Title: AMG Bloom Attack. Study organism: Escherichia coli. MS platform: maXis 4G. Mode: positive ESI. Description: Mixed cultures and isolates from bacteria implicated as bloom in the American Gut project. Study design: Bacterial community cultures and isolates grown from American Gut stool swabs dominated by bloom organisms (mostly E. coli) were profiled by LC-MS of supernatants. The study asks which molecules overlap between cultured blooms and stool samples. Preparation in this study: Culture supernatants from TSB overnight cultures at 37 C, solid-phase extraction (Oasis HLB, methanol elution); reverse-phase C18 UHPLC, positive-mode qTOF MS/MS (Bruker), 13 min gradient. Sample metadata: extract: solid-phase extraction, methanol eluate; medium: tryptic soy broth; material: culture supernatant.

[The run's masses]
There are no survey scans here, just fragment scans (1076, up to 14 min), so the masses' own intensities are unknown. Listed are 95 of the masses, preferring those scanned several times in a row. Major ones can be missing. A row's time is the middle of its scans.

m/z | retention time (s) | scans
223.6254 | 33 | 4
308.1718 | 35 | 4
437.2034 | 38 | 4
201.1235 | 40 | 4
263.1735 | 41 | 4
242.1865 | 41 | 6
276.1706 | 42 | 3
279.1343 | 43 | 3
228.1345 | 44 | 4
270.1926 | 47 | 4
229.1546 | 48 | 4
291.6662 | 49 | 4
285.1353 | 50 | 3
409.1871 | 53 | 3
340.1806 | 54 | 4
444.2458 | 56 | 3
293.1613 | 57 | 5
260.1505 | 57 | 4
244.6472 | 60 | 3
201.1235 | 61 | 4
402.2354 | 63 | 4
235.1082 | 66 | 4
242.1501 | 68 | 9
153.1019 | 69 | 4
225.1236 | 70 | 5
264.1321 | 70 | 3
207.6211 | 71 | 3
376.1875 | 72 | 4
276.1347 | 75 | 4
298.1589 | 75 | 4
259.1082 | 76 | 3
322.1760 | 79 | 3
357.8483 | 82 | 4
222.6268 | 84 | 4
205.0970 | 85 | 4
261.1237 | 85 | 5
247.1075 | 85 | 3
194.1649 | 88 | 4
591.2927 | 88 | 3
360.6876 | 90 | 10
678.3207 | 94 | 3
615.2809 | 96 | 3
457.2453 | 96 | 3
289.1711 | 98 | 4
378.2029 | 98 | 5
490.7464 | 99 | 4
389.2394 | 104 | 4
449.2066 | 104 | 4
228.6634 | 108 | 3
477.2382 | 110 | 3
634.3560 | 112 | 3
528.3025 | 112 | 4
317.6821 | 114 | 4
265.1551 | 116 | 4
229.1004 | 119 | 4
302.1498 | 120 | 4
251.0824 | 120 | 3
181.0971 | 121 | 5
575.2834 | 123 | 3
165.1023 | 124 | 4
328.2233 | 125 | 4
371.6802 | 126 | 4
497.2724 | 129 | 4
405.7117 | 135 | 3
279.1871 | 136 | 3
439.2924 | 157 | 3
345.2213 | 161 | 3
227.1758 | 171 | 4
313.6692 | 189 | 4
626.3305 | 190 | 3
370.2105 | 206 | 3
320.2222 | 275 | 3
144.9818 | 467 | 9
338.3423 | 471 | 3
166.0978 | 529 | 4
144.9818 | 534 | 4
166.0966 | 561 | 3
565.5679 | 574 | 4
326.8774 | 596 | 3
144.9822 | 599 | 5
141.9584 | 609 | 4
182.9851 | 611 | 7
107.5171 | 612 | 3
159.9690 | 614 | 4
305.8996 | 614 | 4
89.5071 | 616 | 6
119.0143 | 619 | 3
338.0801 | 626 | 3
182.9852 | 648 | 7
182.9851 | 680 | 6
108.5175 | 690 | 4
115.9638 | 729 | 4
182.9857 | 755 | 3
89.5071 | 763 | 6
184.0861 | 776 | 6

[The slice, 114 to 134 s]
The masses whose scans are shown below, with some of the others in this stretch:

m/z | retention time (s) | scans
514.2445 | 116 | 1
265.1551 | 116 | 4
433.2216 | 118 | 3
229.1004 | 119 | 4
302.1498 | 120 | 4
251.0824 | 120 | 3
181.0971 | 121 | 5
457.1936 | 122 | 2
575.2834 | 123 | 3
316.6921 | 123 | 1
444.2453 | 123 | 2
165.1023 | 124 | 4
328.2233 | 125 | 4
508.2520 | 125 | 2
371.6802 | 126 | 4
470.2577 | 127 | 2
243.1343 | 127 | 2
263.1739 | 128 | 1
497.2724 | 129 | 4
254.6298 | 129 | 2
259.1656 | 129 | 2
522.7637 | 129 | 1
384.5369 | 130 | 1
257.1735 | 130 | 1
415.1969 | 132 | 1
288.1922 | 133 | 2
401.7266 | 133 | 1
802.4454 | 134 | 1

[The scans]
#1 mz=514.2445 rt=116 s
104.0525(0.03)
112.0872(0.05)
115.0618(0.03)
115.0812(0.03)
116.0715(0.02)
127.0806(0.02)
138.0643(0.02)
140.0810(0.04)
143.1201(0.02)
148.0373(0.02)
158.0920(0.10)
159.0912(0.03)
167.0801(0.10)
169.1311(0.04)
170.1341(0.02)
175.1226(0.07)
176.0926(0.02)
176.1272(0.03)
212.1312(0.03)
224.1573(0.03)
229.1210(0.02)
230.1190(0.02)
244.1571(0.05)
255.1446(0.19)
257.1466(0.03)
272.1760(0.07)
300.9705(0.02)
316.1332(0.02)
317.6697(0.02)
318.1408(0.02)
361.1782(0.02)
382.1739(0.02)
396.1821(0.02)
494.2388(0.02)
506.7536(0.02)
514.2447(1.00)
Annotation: Losses from the precursor: HF to 494.2388. Low-mass fragments fit 116.0715 C5H10NO2+. Formula: undetermined. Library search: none.

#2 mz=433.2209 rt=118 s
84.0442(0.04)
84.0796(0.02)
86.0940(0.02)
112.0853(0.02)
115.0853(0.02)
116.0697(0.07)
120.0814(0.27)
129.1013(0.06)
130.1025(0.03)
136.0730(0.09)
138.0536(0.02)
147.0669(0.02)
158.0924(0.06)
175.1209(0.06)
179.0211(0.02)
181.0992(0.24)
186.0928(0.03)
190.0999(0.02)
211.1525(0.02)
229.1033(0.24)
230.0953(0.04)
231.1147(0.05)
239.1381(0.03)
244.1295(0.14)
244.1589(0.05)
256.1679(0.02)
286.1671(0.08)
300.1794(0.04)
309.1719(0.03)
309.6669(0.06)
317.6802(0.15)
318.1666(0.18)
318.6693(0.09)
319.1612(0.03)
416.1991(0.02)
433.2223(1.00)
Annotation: Low-mass fragments fit 116.0697 C5H10NO2+, 115.0853 C5H11N2O+, 84.0796 C5H10N+. Formula: undetermined. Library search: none.

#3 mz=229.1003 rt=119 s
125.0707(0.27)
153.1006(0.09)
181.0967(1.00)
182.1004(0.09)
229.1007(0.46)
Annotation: Tentatively cyclo(methionylpropyl), CSCCC1NC(=O)C2CCCN2C1=O or a related isomer (C10H16N2O2S, [M+H]+). Estimated probability 0.60.
Peak assignments:
m/z 125.0707 C6H9N2O+
m/z 153.1006 C8H13N2O+ loss of C2H4OS
m/z 181.0967 C9H13N2O2+ loss of CH4S
m/z 229.1007 C10H17N2O2S+ precursor

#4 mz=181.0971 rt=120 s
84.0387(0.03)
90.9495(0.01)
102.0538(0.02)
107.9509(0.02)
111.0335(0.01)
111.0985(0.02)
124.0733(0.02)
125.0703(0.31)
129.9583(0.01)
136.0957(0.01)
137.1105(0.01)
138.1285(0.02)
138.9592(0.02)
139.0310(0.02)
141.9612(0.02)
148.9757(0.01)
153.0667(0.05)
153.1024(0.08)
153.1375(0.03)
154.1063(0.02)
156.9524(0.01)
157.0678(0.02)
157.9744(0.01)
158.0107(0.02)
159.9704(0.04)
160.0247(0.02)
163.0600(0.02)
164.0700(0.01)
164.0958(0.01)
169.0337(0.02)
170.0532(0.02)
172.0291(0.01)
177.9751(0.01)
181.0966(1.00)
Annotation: Tentative composition C9H13N2O2+. Possibly formed in the source. Estimated probability 0.84.
Peak assignments:
m/z 102.0538 C4H8NO2+ loss of C5H5N
m/z 125.0703 C6H9N2O+ loss of C3H4O
m/z 153.0667 C7H9N2O2+ loss of C2H4
m/z 153.1024 C8H13N2O+ loss of CO
m/z 164.0700 C9H10NO2+ loss of NH3
m/z 181.0966 C9H13N2O2+ precursor

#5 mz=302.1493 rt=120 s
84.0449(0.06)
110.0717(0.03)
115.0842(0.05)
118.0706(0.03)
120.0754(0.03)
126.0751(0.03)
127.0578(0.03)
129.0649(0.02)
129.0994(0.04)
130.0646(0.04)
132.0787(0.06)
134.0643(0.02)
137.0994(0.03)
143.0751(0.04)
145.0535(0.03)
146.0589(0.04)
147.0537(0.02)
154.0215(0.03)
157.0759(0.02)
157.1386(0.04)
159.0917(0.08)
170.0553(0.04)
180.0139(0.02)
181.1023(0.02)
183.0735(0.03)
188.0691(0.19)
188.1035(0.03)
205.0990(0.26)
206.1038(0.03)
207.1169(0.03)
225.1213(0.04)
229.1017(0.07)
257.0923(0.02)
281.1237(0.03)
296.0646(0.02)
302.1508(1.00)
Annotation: Tentative composition C16H20N3O3+. This scan alone may not settle the call.

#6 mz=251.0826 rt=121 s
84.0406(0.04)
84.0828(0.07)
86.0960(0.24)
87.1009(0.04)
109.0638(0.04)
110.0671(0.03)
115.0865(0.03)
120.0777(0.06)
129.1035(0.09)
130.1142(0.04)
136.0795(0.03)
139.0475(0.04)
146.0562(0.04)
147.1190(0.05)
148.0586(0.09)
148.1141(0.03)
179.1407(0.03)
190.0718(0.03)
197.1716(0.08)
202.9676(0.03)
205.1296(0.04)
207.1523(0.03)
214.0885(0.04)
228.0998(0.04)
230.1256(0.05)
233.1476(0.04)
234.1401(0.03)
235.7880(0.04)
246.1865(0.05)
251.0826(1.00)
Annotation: Elutes with scan 3, and the two masses fit one molecule, C10H16N2O2S, as [M+H]+ there and [M+Na]+ here. So this ion is probably C10H16N2NaO2S+.

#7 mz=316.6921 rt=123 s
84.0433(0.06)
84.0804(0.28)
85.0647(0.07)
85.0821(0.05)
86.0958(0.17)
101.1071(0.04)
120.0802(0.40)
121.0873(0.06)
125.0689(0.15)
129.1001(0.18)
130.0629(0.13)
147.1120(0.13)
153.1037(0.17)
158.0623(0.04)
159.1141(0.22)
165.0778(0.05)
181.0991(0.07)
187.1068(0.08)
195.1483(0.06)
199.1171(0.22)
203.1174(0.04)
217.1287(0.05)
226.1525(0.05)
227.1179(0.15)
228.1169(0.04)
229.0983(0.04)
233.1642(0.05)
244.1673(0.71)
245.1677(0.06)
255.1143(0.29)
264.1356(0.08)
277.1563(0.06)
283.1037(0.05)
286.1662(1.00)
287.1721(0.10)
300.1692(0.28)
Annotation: Low-mass fragments fit 86.0958 C5H12N+, 84.0804 C5H10N+. Commonly read as 86.0958 (leucine or isoleucine immonium), 84.0804 (lysine or pipecolate immonium), though other structures fit. Formula: undetermined. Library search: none.

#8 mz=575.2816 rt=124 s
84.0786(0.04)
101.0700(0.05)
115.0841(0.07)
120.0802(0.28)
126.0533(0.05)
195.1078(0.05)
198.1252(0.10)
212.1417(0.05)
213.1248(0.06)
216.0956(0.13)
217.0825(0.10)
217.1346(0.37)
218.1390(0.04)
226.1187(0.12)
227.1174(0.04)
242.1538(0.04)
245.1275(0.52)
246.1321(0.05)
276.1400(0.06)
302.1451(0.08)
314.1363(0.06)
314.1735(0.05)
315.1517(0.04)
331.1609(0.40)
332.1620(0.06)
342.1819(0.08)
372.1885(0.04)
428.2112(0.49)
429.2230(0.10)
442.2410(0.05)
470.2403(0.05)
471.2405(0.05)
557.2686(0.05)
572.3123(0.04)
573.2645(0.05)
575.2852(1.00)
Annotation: Likely NC(=O)CCC(NC(=O)C1CCCN1C(=O)C1CCCN1C(=O)C(N)Cc1ccccc1)C(=O)NC(CO)C(=O)O or a close isomer (C27H38N6O8, [M+H]+). Estimated probability 0.74. Likely class: Polypeptides.
Peak assignments:
m/z 101.0700 C4H9N2O+
m/z 120.0802 C8H10N+
m/z 195.1078 C5H15N4O4+
m/z 212.1417 C15H18N+
m/z 217.1346 C13H17N2O+
m/z 226.1187 C10H16N3O3+
m/z 227.1174 C14H15N2O+
m/z 242.1538 C16H20NO+
m/z 245.1275 C14H17N2O2+
m/z 276.1400 C19H18NO+
m/z 302.1451 C11H20N5O5+
m/z 429.2230 C21H29N6O4+
m/z 470.2403 C24H32N5O5+
m/z 471.2405 C21H35N4O8+
m/z 557.2686 C27H37N6O7+ loss of H2O
m/z 575.2852 C27H39N6O8+ precursor

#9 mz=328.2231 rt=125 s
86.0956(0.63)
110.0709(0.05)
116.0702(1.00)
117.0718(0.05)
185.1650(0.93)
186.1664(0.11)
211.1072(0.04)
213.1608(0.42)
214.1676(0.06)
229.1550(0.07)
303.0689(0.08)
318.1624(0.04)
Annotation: Likely formula C16H29N3O4 ([M+H]+, ion C16H30N3O4+). Estimated probability 0.96. Likely class: Carboxylic acids and derivatives.
Possible structures for C16H29N3O4 [M+H]+ (probability):
0.10 Ile-Val-Pro, CCC(C)C(N)C(=O)NC(C(=O)N1CCCC1C(=O)O)C(C)C
0.08 Val-Ile-Pro, CCC(C)C(NC(=O)C(N)C(C)C)C(=O)N1CCCC1C(=O)O
0.06 Leu-Val-Pro, CC(C)CC(N)C(=O)NC(C(=O)N1CCCC1C(=O)O)C(C)C
0.04 Val-Leu-Pro, CC(C)CC(NC(=O)C(N)C(C)C)C(=O)N1CCCC1C(=O)O
0.72 not listed
Peak assignments:
m/z 86.0956 C5H12N+
m/z 110.0709 C5H8N3+
m/z 116.0702 C5H10NO2+
m/z 185.1650 C10H21N2O+
m/z 211.1072 C10H15N2O3+
m/z 213.1608 C11H21N2O2+
m/z 229.1550 C11H21N2O3+ loss of C5H9NO

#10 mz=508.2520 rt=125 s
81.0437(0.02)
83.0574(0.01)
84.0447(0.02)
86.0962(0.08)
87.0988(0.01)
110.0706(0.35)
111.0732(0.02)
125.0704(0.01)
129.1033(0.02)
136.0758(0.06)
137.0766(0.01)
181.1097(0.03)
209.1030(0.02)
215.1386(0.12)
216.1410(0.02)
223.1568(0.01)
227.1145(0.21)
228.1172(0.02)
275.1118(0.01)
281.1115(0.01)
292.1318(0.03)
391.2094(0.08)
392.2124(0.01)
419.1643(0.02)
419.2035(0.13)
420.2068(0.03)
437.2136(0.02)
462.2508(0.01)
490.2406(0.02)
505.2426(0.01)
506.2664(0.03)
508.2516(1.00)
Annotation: Tentative composition C22H34N7O7+. Estimated probability 0.67.
Peak assignments:
m/z 81.0437 C4H5N2+
m/z 84.0447 C4H6NO+
m/z 86.0962 C5H12N+
m/z 110.0706 C5H8N3+
m/z 129.1033 C6H13N2O+
m/z 136.0758 C8H10NO+
m/z 215.1386 C10H19N2O3+
m/z 227.1145 C9H15N4O3+
m/z 391.2094 C18H27N6O4+
m/z 419.1643 C18H23N6O6+ loss of C4H11NO
m/z 419.2035 C19H27N6O5+ loss of C3H7NO2
m/z 437.2136 C19H29N6O6+ loss of C3H5NO
m/z 490.2406 C22H32N7O6+ loss of H2O
m/z 508.2516 C22H34N7O7+ precursor

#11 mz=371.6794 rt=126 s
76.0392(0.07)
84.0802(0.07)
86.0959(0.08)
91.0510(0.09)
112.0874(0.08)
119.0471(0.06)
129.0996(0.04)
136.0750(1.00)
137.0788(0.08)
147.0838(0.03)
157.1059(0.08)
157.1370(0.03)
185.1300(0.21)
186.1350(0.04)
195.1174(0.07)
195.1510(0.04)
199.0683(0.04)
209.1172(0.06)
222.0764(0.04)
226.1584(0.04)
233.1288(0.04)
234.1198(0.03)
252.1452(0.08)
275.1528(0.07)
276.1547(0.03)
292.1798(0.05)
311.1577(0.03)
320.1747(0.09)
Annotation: Low-mass fragments fit 86.0959 C5H12N+, 84.0802 C5H10N+, 76.0392 C2H6NO2+. Formula: undetermined. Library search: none.

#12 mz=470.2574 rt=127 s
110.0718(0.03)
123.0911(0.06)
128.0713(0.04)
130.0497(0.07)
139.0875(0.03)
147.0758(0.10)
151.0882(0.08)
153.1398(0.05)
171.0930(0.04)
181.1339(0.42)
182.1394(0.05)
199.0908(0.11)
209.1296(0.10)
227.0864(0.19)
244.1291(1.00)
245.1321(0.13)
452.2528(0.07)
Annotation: Tentative composition C21H36N5O7+. Another ion of the same compound would help confirm this. Estimated probability 0.64.
Peak assignments:
m/z 123.0911 C7H11N2+
m/z 130.0497 C5H8NO3+
m/z 147.0758 C5H11N2O3+
m/z 153.1398 C9H17N2+
m/z 181.1339 C10H17N2O+
m/z 209.1296 C11H17N2O2+
m/z 244.1291 C10H18N3O4+
m/z 452.2528 C21H34N5O6+ loss of H2O

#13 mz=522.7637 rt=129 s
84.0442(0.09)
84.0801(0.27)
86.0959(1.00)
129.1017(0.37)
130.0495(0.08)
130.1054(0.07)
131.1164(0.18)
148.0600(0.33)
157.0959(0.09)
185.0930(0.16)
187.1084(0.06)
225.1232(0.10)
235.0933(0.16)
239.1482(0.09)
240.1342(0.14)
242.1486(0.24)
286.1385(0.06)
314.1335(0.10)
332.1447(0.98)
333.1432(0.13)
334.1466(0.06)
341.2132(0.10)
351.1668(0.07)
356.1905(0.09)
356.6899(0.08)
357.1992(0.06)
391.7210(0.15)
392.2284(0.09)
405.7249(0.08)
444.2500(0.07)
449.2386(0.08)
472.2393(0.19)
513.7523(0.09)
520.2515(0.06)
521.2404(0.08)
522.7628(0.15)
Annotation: Low-mass fragments fit 86.0959 C5H12N+, 84.0801 C5H10N+. Commonly read as 86.0959 (leucine or isoleucine immonium), 84.0801 (lysine or pipecolate immonium), though other structures fit. Formula: undetermined. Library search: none.

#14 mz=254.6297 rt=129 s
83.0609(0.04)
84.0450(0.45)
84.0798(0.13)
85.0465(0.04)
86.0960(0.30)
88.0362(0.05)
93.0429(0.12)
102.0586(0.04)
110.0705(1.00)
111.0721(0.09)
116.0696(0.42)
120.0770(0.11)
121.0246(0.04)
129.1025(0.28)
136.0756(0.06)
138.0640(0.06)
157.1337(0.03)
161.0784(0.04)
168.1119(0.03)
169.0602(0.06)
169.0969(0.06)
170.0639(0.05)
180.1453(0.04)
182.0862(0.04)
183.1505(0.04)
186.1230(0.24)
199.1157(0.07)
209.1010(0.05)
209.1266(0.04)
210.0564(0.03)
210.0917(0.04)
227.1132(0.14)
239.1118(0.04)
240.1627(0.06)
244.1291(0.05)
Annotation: Formula: undetermined. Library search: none.

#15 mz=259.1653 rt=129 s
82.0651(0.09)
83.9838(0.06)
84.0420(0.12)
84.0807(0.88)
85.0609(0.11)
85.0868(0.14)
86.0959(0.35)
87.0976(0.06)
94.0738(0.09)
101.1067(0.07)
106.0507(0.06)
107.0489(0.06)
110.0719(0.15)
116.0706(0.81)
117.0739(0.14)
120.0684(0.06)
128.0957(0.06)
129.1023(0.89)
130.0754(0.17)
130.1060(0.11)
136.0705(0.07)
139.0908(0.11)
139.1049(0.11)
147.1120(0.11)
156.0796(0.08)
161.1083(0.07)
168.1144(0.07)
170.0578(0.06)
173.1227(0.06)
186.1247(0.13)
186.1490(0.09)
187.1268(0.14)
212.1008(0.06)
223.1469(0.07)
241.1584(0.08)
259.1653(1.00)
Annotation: Likely formula C12H22N2O4 ([M+H]+, ion C12H23N2O4+). Estimated probability 0.82. Likely class: Carboxylic acids and derivatives.
Possible structures for C12H22N2O4 [M+H]+ (probability):
0.38 N6-Cyclopentyloxycarbon-yl-lysine (Cyc), NC(CCCCNC(=O)OC1CCCC1)C(=O)O
0.03 6,10-diamino-2,3-dimethyl-4,5-dioxodecanoic acid, CC(C(=O)O)C(C)C(=O)C(=O)C(N)CCCCN
0.59 not listed
Peak assignments:
m/z 82.0651 C5H8N+
m/z 84.0807 C5H10N+
m/z 86.0959 C5H12N+
m/z 101.1067 C5H13N2+
m/z 106.0507 C3H8NO3+
m/z 107.0489 C7H7O+
m/z 116.0706 C5H10NO2+
m/z 129.1023 C6H13N2O+
m/z 147.1120 C6H15N2O2+
m/z 156.0796 C11H10N+
m/z 161.1083 C10H13N2+
m/z 186.1490 C10H20NO2+ loss of C2H3NO2
m/z 259.1653 C12H23N2O4+ precursor

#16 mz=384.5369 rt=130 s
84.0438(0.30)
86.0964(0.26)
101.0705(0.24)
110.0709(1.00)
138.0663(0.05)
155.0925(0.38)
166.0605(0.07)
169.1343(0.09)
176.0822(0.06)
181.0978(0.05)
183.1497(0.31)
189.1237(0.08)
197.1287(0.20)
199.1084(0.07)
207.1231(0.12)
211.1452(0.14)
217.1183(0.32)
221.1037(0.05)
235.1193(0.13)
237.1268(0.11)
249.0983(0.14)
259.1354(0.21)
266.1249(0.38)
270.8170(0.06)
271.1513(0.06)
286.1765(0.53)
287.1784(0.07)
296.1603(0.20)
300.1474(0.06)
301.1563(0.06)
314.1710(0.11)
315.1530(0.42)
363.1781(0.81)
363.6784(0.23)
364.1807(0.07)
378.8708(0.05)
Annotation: Low-mass fragments fit 101.0705 C4H9N2O+, 86.0964 C5H12N+. Commonly read as 86.0964 (leucine or isoleucine immonium), though other structures fit. Formula: undetermined. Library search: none.

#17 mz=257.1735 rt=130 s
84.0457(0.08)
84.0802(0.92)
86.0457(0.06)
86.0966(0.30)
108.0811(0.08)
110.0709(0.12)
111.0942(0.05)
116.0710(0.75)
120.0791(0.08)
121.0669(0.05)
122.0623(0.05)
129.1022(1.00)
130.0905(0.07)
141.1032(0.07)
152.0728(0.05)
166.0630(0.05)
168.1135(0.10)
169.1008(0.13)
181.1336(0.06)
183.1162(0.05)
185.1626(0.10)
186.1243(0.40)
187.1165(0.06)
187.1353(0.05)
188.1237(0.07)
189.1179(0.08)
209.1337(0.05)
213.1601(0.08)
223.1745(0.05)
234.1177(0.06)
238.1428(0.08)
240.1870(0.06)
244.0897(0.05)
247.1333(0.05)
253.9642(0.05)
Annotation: Low-mass fragments fit 108.0811 C7H10N+, 86.0966 C5H12N+, 84.0802 C5H10N+. Commonly read as 86.0966 (leucine or isoleucine immonium), 84.0802 (lysine or pipecolate immonium), though other structures fit. Formula: undetermined. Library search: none.

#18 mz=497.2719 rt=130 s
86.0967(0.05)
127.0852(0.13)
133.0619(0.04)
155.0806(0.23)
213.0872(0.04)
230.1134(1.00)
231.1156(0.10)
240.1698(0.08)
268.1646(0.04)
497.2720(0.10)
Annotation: Tentatively CCC(C)C(NC(=O)C1CCCN1C(=O)CN)C(=O)N1CCCC1C(=O)NC(CC(N)=O)C(=O)O or a related isomer (C22H36N6O7, [M+H]+). Estimated probability 0.52. Likely class: Polypeptides.
Peak assignments:
m/z 86.0967 C5H12N+
m/z 127.0852 C6H11N2O+
m/z 155.0806 C7H11N2O2+
m/z 230.1134 C9H16N3O4+
m/z 240.1698 C12H22N3O2+
m/z 497.2720 C22H37N6O7+ precursor

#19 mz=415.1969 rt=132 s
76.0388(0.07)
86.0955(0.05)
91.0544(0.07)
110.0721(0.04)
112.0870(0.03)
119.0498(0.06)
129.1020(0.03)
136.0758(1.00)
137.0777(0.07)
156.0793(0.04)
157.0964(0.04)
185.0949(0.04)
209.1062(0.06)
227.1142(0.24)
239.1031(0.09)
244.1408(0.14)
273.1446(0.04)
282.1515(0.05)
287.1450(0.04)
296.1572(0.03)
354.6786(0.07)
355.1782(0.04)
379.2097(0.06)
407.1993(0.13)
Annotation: Low-mass fragments fit 91.0544 C7H7+, 76.0388 C2H6NO2+. Tentative formulas, best first: C21H27N4O5+, score 0.10. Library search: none.

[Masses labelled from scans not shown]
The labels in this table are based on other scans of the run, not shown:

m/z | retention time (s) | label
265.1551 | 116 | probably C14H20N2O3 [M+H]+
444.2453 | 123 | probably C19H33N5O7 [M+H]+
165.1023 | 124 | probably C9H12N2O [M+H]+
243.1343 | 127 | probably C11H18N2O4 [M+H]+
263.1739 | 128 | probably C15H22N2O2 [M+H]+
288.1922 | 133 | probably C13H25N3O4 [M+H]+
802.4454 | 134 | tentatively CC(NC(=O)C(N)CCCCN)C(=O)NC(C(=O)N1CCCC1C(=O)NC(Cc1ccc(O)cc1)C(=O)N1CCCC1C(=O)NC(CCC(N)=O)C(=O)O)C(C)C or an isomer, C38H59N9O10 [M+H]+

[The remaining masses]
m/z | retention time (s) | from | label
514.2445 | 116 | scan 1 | unknown
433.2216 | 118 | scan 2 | unknown
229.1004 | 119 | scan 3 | tentatively cyclo(methionylpropyl) or an isomer, C10H16N2O2S [M+H]+
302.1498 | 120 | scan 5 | tentatively C16H20N3O3+
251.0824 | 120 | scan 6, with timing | probably [M+Na]+ of the molecule that gives 229.1004 (tentatively cyclo(methionylpropyl) or an isomer)
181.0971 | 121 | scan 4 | tentatively C9H13N2O2+
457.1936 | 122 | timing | probably [2M+H]+ of the molecule that gives 229.1004 (tentatively cyclo(methionylpropyl) or an isomer)
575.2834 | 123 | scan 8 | likely NC(=O)CCC(NC(=O)C1CCCN1C(=O)C1CCCN1C(=O)C(N)Cc1ccccc1)C(=O)NC(CO)C(=O)O or an isomer, C27H38N6O8 [M+H]+
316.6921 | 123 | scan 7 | unknown
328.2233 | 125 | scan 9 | probably C16H29N3O4 [M+H]+
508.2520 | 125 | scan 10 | tentatively C22H34N7O7+
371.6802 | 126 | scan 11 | unknown
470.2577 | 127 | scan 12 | tentatively C21H36N5O7+
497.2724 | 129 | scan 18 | tentatively CCC(C)C(NC(=O)C1CCCN1C(=O)CN)C(=O)N1CCCC1C(=O)NC(CC(N)=O)C(=O)O or an isomer, C22H36N6O7 [M+H]+
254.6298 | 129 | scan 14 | unknown
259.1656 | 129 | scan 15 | probably C12H22N2O4 [M+H]+
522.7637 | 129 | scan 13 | unknown
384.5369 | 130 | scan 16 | unknown
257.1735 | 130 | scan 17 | unknown
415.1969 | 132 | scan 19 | unknown
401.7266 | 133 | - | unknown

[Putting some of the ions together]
- At 119 s, 3 masses probably come from one molecule, tentatively cyclo(methionylpropyl) or an isomer (C10H16N2O2S): 229.1004 [M+H]+, 251.0824 [M+Na]+ and 457.1936 [2M+H]+.